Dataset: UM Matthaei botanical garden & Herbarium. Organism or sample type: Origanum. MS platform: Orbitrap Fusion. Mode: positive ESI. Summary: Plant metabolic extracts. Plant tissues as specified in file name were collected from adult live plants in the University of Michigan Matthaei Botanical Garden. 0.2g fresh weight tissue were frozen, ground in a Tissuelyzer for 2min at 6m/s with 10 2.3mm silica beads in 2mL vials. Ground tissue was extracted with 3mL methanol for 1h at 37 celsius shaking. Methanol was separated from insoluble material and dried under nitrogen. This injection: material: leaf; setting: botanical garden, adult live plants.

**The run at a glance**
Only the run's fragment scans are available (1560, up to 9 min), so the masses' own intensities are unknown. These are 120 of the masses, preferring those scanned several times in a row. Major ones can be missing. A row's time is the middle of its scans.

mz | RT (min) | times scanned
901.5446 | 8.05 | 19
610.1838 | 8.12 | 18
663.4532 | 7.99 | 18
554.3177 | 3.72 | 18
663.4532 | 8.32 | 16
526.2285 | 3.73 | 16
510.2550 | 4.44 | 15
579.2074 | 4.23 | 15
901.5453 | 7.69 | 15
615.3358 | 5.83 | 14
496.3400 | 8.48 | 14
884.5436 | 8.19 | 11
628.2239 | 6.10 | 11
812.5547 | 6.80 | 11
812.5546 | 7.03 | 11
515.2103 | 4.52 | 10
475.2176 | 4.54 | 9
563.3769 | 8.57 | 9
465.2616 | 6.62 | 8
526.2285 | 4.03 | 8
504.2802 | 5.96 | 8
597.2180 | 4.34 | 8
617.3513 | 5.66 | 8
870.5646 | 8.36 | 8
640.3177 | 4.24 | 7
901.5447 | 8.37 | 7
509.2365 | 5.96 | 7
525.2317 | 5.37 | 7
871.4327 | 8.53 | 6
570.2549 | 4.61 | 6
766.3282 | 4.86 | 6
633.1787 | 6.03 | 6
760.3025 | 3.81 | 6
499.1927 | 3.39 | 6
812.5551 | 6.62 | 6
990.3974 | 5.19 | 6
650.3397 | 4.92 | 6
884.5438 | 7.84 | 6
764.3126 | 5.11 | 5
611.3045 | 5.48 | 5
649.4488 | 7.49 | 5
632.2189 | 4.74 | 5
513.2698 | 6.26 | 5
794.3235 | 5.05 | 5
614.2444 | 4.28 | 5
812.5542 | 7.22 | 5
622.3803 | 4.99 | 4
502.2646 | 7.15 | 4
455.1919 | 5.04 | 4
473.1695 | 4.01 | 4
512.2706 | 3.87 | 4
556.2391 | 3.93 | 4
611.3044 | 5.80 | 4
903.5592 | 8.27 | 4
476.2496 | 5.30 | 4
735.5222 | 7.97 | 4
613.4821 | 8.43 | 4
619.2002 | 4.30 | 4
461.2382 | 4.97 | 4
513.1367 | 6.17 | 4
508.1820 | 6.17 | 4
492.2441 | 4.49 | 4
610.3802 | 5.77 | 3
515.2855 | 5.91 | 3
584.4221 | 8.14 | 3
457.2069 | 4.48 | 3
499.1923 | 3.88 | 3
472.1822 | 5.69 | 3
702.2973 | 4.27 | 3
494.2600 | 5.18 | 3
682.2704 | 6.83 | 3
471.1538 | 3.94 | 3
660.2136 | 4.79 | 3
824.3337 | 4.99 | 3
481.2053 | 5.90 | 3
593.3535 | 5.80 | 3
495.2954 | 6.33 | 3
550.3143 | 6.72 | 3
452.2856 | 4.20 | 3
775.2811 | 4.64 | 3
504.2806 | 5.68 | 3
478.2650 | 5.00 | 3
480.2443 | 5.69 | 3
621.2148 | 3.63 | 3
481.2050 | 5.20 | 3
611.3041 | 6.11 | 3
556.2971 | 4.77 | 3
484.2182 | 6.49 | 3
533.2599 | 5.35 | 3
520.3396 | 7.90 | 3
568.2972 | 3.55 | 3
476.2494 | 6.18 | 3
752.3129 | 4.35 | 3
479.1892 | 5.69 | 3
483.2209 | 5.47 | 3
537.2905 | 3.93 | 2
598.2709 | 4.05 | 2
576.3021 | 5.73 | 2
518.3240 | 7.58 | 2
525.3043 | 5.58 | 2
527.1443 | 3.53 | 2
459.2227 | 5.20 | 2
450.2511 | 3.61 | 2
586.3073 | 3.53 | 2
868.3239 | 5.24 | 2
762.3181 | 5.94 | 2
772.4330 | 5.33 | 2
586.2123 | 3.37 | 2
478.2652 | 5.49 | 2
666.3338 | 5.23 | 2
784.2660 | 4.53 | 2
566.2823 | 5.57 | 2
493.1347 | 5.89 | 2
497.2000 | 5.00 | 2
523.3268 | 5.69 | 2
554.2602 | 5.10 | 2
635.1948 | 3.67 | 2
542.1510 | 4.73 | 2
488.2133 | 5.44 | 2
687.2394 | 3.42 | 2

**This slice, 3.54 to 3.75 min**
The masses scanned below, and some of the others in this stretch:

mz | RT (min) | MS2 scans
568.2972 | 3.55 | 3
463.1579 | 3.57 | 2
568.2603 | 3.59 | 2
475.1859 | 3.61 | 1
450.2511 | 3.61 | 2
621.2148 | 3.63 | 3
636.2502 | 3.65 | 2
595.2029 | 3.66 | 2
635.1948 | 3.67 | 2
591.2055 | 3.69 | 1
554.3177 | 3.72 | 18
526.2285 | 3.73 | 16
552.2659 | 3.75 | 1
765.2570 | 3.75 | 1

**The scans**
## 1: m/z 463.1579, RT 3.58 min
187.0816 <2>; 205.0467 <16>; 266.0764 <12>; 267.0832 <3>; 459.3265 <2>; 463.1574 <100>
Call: [M+Na]+ of C21H28O10; best candidate, uncertain: COc1cc(C(O)C(CO)Oc2c(OC)cc(C(O)C(O)CO)cc2OC)ccc1O. Confidence 0.60.
Peak formulas, by exact mass: 463.1574 C21H28NaO10+ precursor | 267.0832 C11H16NaO6+ | 266.0764 C11H15NaO6+• | 205.0467 C9H10NaO4+
Structure candidates for C21H28O10 [M+Na]+, most likely first: COc1cc(C(O)C(CO)Oc2c(OC)cc(C(O)C(O)CO)cc2OC)ccc1O: 60% | none of these: 40%

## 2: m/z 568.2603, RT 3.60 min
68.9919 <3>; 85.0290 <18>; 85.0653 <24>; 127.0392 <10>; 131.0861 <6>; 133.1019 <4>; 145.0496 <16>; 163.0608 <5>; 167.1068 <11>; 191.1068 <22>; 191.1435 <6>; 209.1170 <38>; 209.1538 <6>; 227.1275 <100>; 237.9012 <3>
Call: Likely formula C24H38O14 ([M+NH4]+, ion C24H42NO14+). Confidence 0.99.
Peak formulas, by exact mass: 227.1275 C12H19O4+ | 209.1538 C13H21O2+ | 209.1170 C12H17O3+ | 191.1435 C13H19O+ | 191.1068 C12H15O2+ | 167.1068 C10H15O2+ | 163.0608 C6H11O5+ | 145.0496 C6H9O4+ | 131.0861 C10H11+ | 85.0653 C5H9O+ | 85.0290 C4H5O2+
Structure candidates for C24H38O14 [M+NH4]+, most likely first: O=C(O)CC1CCC(=O)C1CC=CCCOC1OC(COC2OC(CO)C(O)C(O)C2O)C(O)C(O)C1O (in silico): 6% | O=C(O)CC1CCC(=O)C1CC=CCCOC1OC(CO)C(O)C(O)C1OC1OC(CO)C(O)C(O)C1O (in silico): 4% | CC=CC(CC1C(=O)CCC1CC(=O)O)OC1OC(CO)C(OC2OC(CO)C(O)C(O)C2O)C(O)C1O: 3% | none of these: 87%

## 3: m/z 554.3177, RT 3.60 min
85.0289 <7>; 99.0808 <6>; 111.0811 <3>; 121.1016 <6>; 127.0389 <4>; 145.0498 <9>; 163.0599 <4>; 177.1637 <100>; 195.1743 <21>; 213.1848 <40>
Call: Likely formula C25H44O12 ([M+NH4]+, ion C25H48NO12+). Confidence 0.99.
Peak formulas, by exact mass: 213.1848 C13H25O2+ | 195.1743 C13H23O+ | 177.1637 C13H21+ | 145.0498 C6H9O4+ | 121.1016 C9H13+ | 99.0808 C6H11O+ | 85.0289 C4H5O2+

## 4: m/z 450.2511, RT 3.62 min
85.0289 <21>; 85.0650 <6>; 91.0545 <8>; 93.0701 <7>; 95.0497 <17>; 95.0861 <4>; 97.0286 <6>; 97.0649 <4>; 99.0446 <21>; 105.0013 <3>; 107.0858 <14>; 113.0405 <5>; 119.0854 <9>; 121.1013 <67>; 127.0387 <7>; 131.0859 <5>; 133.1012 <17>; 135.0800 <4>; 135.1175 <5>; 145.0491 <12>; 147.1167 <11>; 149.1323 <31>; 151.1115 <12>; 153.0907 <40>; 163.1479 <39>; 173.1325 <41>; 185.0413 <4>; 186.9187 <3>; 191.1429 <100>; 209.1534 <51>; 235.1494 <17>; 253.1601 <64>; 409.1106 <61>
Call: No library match. Formula candidates: C21H40NO7S+ 0.12. Fragments with one fitting formula: 173.1325 C13H17+, 163.1479 C12H19+, 149.1323 C11H17+, 147.1167 C11H15+, 133.1012 C10H13+, 121.1013 C9H13+, 119.0854 C9H11+, 107.0858 C8H11+, 99.0446 C5H7O2+, 97.0286 C5H5O2+, 95.0497 C6H7O+, 93.0701 C7H9+, 91.0545 C7H7+, 85.0650 C5H9O+, 85.0289 C4H5O2+.

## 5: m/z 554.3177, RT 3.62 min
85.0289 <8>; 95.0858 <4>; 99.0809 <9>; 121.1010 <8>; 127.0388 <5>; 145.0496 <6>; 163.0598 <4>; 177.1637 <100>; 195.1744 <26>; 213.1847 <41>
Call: Likely formula C25H44O12 ([M+NH4]+, ion C25H48NO12+). Confidence 0.99.
Peak formulas, by exact mass: 213.1847 C13H25O2+ | 195.1744 C13H23O+ | 177.1637 C13H21+ | 163.0598 C6H11O5+ | 145.0496 C6H9O4+ | 121.1010 C9H13+ | 99.0809 C6H11O+ | 85.0289 C4H5O2+

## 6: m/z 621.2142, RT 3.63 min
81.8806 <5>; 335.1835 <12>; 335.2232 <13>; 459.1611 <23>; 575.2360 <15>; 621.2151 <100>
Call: Tentative composition C28H38NaO14+. Confidence 0.52.
Peak formulas, by exact mass: 621.2151 C28H38NaO14+ precursor | 459.1611 C22H28NaO9+ | 335.2232 C20H31O4+ | 335.1835 C17H28NaO5+

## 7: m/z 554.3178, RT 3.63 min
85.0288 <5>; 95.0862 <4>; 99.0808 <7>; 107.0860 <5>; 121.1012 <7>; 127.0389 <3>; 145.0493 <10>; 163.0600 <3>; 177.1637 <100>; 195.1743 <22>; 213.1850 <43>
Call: Likely formula C25H44O12 ([M+NH4]+, ion C25H48NO12+). Confidence 0.99.
Peak formulas, by exact mass: 213.1850 C13H25O2+ | 195.1743 C13H23O+ | 177.1637 C13H21+ | 145.0493 C6H9O4+ | 121.1012 C9H13+ | 107.0860 C8H11+ | 99.0808 C6H11O+ | 85.0288 C4H5O2+

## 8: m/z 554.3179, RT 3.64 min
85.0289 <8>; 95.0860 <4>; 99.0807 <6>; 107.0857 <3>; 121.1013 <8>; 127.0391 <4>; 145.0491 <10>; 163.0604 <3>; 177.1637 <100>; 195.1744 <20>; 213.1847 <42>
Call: Likely formula C25H44O12 ([M+NH4]+, ion C25H48NO12+). Confidence 0.99.
Peak formulas, by exact mass: 213.1847 C13H25O2+ | 195.1744 C13H23O+ | 177.1637 C13H21+ | 145.0491 C6H9O4+ | 121.1013 C9H13+ | 99.0807 C6H11O+ | 95.0860 C7H11+ | 85.0289 C4H5O2+

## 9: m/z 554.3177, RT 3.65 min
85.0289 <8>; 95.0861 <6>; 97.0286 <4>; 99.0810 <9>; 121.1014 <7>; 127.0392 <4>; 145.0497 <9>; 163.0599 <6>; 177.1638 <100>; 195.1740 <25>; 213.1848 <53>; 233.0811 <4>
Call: Likely formula C25H44O12 ([M+NH4]+, ion C25H48NO12+). Confidence 0.99.
Peak formulas, by exact mass: 233.0811 C13H13O4+ | 213.1848 C13H25O2+ | 195.1740 C13H23O+ | 177.1638 C13H21+ | 163.0599 C6H11O5+ | 145.0497 C6H9O4+ | 121.1014 C9H13+ | 99.0810 C6H11O+ | 95.0861 C7H11+ | 85.0289 C4H5O2+

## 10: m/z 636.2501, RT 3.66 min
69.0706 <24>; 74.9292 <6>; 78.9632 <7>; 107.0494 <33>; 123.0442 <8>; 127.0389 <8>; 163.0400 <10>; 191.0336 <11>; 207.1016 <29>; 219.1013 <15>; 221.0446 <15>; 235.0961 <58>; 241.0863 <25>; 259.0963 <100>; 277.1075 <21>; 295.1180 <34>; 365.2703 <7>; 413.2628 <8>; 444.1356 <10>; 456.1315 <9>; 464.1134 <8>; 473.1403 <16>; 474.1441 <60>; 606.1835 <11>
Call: Tentative composition C27H42NO16+. Confidence 0.64.
Peak formulas, by exact mass: 474.1441 C16H28NO15+ | 473.1403 C16H27NO15+• | 444.1356 C15H26NO14+ | 365.2703 C22H37O4+ | 295.1180 C15H19O6+ | 277.1075 C15H17O5+ | 259.0963 C15H15O4+ | 241.0863 C15H13O3+ | 235.0961 C13H15O4+ | 221.0446 C11H9O5+ | 219.1013 C13H15O3+ | 207.1016 C12H15O3+ | 191.0336 C10H7O4+ | 163.0400 C9H7O3+ | 123.0442 C7H7O2+ | 107.0494 C7H7O+ | 69.0706 C5H9+

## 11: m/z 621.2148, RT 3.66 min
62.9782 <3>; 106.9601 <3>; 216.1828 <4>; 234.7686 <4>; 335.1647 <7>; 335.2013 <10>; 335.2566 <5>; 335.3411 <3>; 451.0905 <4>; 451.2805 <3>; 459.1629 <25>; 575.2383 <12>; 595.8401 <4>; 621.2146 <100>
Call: Tentative composition C28H38NaO14+.

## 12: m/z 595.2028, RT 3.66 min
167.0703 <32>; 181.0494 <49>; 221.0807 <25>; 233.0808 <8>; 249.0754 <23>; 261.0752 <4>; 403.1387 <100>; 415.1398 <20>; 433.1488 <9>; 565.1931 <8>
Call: Ion formula C28H35O14+; adduct and structure open. Confidence 1.00.
Peak formulas, by exact mass: 565.1931 C27H33O13+ | 433.1488 C22H25O9+ | 415.1398 C22H23O8+ | 403.1387 C21H23O8+ | 249.0754 C13H13O5+ | 233.0808 C13H13O4+ | 221.0807 C12H13O4+ | 181.0494 C9H9O4+ | 167.0703 C9H11O3+

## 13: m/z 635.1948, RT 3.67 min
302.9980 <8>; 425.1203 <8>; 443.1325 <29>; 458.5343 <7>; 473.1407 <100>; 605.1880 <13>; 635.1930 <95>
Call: Likely formula C28H36O15 ([M+Na]+, ion C28H36NaO15+). Confidence 0.94.
Peak formulas, by exact mass: 635.1930 C28H36NaO15+ precursor | 473.1407 C22H26NaO10+ | 425.1203 C21H22NaO8+ | 302.9980 C10H7O11+

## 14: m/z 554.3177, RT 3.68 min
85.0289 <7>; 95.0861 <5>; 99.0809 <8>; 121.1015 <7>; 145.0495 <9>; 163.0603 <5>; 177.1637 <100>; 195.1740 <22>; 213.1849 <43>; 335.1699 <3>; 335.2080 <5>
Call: Likely formula C25H44O12 ([M+NH4]+, ion C25H48NO12+). Confidence 0.99.
Peak formulas, by exact mass: 335.2080 C16H31O7+ | 213.1849 C13H25O2+ | 195.1740 C13H23O+ | 177.1637 C13H21+ | 163.0603 C6H11O5+ | 145.0495 C6H9O4+ | 121.1015 C9H13+ | 99.0809 C6H11O+ | 95.0861 C7H11+ | 85.0289 C4H5O2+

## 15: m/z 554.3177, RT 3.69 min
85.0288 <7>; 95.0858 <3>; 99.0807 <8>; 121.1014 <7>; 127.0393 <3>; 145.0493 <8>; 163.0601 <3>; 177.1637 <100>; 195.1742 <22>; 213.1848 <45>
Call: Likely formula C25H44O12 ([M+NH4]+, ion C25H48NO12+). Confidence 0.99.
Peak formulas, by exact mass: 213.1848 C13H25O2+ | 195.1742 C13H23O+ | 177.1637 C13H21+ | 145.0493 C6H9O4+ | 121.1014 C9H13+ | 99.0807 C6H11O+ | 85.0288 C4H5O2+

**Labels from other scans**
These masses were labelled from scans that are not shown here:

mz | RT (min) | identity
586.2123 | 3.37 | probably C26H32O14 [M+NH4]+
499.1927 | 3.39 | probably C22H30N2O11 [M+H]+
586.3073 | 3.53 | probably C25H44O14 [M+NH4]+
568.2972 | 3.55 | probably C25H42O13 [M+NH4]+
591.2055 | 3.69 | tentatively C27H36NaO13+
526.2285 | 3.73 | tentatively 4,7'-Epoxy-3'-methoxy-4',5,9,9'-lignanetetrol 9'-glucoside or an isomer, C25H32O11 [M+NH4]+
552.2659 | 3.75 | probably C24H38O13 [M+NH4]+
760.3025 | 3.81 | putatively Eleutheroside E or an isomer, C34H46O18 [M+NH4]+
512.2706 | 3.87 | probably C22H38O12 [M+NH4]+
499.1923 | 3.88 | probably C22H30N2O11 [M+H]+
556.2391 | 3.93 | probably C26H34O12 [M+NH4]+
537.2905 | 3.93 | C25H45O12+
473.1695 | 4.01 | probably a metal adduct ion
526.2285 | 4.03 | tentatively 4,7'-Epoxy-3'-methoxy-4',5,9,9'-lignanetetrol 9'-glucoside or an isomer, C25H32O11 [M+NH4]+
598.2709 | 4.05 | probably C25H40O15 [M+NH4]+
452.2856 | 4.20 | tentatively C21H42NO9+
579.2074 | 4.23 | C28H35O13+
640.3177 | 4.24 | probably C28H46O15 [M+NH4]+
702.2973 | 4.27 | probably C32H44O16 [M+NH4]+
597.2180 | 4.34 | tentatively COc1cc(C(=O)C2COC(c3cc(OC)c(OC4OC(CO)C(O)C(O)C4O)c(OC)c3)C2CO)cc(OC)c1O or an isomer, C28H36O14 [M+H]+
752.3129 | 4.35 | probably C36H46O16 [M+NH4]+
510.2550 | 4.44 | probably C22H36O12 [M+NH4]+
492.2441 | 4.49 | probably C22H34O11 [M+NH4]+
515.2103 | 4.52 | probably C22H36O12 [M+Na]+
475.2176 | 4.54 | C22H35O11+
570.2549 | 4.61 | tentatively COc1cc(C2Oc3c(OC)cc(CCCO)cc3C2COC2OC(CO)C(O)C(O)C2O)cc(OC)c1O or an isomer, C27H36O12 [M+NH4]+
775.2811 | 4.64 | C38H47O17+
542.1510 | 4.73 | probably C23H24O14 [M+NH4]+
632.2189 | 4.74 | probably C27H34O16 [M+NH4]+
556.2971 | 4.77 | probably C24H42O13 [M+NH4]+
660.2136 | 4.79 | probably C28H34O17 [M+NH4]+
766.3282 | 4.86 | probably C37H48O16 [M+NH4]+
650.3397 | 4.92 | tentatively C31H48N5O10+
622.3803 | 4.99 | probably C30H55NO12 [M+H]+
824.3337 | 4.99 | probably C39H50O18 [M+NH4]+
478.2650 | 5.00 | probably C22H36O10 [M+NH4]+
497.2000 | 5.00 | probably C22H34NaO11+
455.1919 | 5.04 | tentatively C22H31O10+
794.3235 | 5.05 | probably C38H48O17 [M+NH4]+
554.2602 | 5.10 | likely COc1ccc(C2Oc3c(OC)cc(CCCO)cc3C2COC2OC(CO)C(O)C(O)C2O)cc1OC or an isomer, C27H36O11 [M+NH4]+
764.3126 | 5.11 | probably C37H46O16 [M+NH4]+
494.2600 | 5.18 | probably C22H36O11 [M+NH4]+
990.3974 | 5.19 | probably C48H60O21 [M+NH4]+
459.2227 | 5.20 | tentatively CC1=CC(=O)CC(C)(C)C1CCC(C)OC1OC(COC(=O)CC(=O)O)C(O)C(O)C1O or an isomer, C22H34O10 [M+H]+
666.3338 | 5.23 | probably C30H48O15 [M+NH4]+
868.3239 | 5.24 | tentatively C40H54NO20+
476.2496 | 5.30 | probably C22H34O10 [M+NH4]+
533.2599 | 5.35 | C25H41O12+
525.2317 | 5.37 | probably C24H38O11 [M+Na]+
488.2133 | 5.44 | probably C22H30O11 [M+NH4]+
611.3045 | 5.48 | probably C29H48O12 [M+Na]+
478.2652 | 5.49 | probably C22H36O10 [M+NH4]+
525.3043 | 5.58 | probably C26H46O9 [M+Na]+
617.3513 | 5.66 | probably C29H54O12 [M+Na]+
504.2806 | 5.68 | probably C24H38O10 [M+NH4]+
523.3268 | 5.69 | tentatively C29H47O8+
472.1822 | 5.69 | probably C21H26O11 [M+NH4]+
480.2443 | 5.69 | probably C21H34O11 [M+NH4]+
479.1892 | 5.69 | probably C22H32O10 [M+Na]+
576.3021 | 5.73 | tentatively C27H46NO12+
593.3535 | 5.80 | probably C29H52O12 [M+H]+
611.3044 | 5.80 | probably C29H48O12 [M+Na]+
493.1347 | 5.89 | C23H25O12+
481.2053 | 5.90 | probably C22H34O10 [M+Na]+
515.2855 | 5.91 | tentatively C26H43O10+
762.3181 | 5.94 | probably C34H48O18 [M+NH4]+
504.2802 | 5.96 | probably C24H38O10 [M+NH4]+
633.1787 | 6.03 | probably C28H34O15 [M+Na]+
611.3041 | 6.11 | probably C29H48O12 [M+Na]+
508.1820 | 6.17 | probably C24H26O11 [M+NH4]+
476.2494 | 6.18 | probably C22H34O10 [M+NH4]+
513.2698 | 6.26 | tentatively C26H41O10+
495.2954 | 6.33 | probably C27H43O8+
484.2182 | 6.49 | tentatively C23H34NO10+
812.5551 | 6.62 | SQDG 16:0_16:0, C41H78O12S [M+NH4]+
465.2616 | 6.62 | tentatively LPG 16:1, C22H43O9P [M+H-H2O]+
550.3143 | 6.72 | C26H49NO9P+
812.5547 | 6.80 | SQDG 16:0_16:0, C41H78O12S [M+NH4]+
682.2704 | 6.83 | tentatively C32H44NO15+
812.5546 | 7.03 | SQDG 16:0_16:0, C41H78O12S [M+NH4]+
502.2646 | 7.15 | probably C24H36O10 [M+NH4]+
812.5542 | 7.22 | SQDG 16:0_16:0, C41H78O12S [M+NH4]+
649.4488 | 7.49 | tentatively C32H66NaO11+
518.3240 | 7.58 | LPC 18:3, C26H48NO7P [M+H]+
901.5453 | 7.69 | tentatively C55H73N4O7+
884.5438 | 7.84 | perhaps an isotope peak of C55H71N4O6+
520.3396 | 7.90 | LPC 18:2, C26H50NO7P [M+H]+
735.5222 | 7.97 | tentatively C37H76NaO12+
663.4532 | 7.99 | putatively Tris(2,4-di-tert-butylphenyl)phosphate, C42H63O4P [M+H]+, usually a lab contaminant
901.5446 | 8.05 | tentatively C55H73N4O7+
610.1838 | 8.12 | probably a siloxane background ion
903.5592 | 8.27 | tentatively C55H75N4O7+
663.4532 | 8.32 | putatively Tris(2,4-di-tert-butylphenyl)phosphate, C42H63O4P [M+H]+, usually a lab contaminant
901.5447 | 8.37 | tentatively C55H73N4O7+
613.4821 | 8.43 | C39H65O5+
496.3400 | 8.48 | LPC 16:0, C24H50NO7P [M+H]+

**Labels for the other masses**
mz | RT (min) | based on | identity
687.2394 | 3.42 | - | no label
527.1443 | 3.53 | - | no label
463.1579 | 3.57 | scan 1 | tentatively COc1cc(C(O)C(CO)Oc2c(OC)cc(C(O)C(O)CO)cc2OC)ccc1O, C21H28O10 [M+Na]+
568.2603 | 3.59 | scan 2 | probably C24H38O14 [M+NH4]+
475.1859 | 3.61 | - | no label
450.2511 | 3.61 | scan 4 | no label
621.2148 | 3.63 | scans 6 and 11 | tentatively C28H38NaO14+
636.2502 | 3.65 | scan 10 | tentatively C27H42NO16+
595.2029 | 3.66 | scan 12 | C28H35O14+
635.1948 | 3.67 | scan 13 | probably C28H36O15 [M+Na]+
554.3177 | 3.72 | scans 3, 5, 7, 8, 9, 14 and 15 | probably C25H44O12 [M+NH4]+
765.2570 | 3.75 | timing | probably [M+Na]+ of the molecule that gives 760.3025 (putatively Eleutheroside E or an isomer)
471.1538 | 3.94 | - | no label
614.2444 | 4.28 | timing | probably [M+NH4]+ of the molecule that gives 597.2180 (C28H36O14)
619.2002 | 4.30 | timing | probably [M+Na]+ of the molecule that gives 597.2180 (C28H36O14)
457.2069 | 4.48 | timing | probably [M+H-2H2O]+ of the molecule that gives 510.2550 (C22H36O12)
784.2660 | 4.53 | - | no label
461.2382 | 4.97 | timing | probably [M+H]+ of the molecule that gives 478.2650 (C22H36O10)
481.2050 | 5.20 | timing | probably [M+Na]+ of the molecule that gives 459.2227 (C22H34O10)
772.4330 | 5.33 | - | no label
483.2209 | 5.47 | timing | probably [M+Na]+ of the molecule that gives 478.2652 (C22H36O10)
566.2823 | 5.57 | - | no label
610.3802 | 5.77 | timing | probably [M+NH4]+ of the molecule that gives 593.3535 (C29H52O12)
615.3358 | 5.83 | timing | probably [M+Na]+ of the molecule that gives 593.3535 (C29H52O12)
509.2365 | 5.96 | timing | probably [M+Na]+ of the molecule that gives 504.2802 (C24H38O10)
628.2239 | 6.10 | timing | probably [M+NH4]+ of the molecule that gives 633.1787 (C28H34O15)
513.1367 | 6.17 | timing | probably [M+Na]+ of the molecule that gives 508.1820 (C24H26O11)
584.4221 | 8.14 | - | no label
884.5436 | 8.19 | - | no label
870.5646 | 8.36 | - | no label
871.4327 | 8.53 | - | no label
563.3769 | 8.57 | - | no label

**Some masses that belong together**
- At 3.81 min, 2 masses probably come from one molecule, putatively Eleutheroside E or an isomer (C34H46O18): 760.3025 [M+NH4]+ and 765.2570 [M+Na]+.
- At 4.34 min, 3 masses probably come from one molecule, tentatively COc1cc(C(=O)C2COC(c3cc(OC)c(OC4OC(CO)C(O)C(O)C4O)c(OC)c3)C2CO)cc(OC)c1O or an isomer (C28H36O14): 597.2180 [M+H]+, 619.2002 [M+Na]+ and 614.2444 [M+NH4]+.
- At 4.44 min, 2 masses probably come from one molecule, C22H36O12: 510.2550 [M+NH4]+ and 457.2069 [M+H-2H2O]+.
- At 5.00 min, 2 masses probably come from one molecule, C22H36O10: 478.2650 [M+NH4]+ and 461.2382 [M+H]+.
- At 5.20 min, 2 masses probably come from one molecule, tentatively CC1=CC(=O)CC(C)(C)C1CCC(C)OC1OC(COC(=O)CC(=O)O)C(O)C(O)C1O or an isomer (C22H34O10): 459.2227 [M+H]+ and 481.2050 [M+Na]+.
- At 5.49 min, 2 masses probably come from one molecule, C22H36O10: 478.2652 [M+NH4]+ and 483.2209 [M+Na]+.
- At 5.80 min, 3 masses probably come from one molecule, C29H52O12: 593.3535 [M+H]+, 615.3358 [M+Na]+ and 610.3802 [M+NH4]+.
- At 5.96 min, 2 masses probably come from one molecule, C24H38O10: 504.2802 [M+NH4]+ and 509.2365 [M+Na]+.
- At 6.03 min, 2 masses probably come from one molecule, C28H34O15: 633.1787 [M+Na]+ and 628.2239 [M+NH4]+.
- At 6.17 min, 2 masses probably come from one molecule, C24H26O11: 508.1820 [M+NH4]+ and 513.1367 [M+Na]+.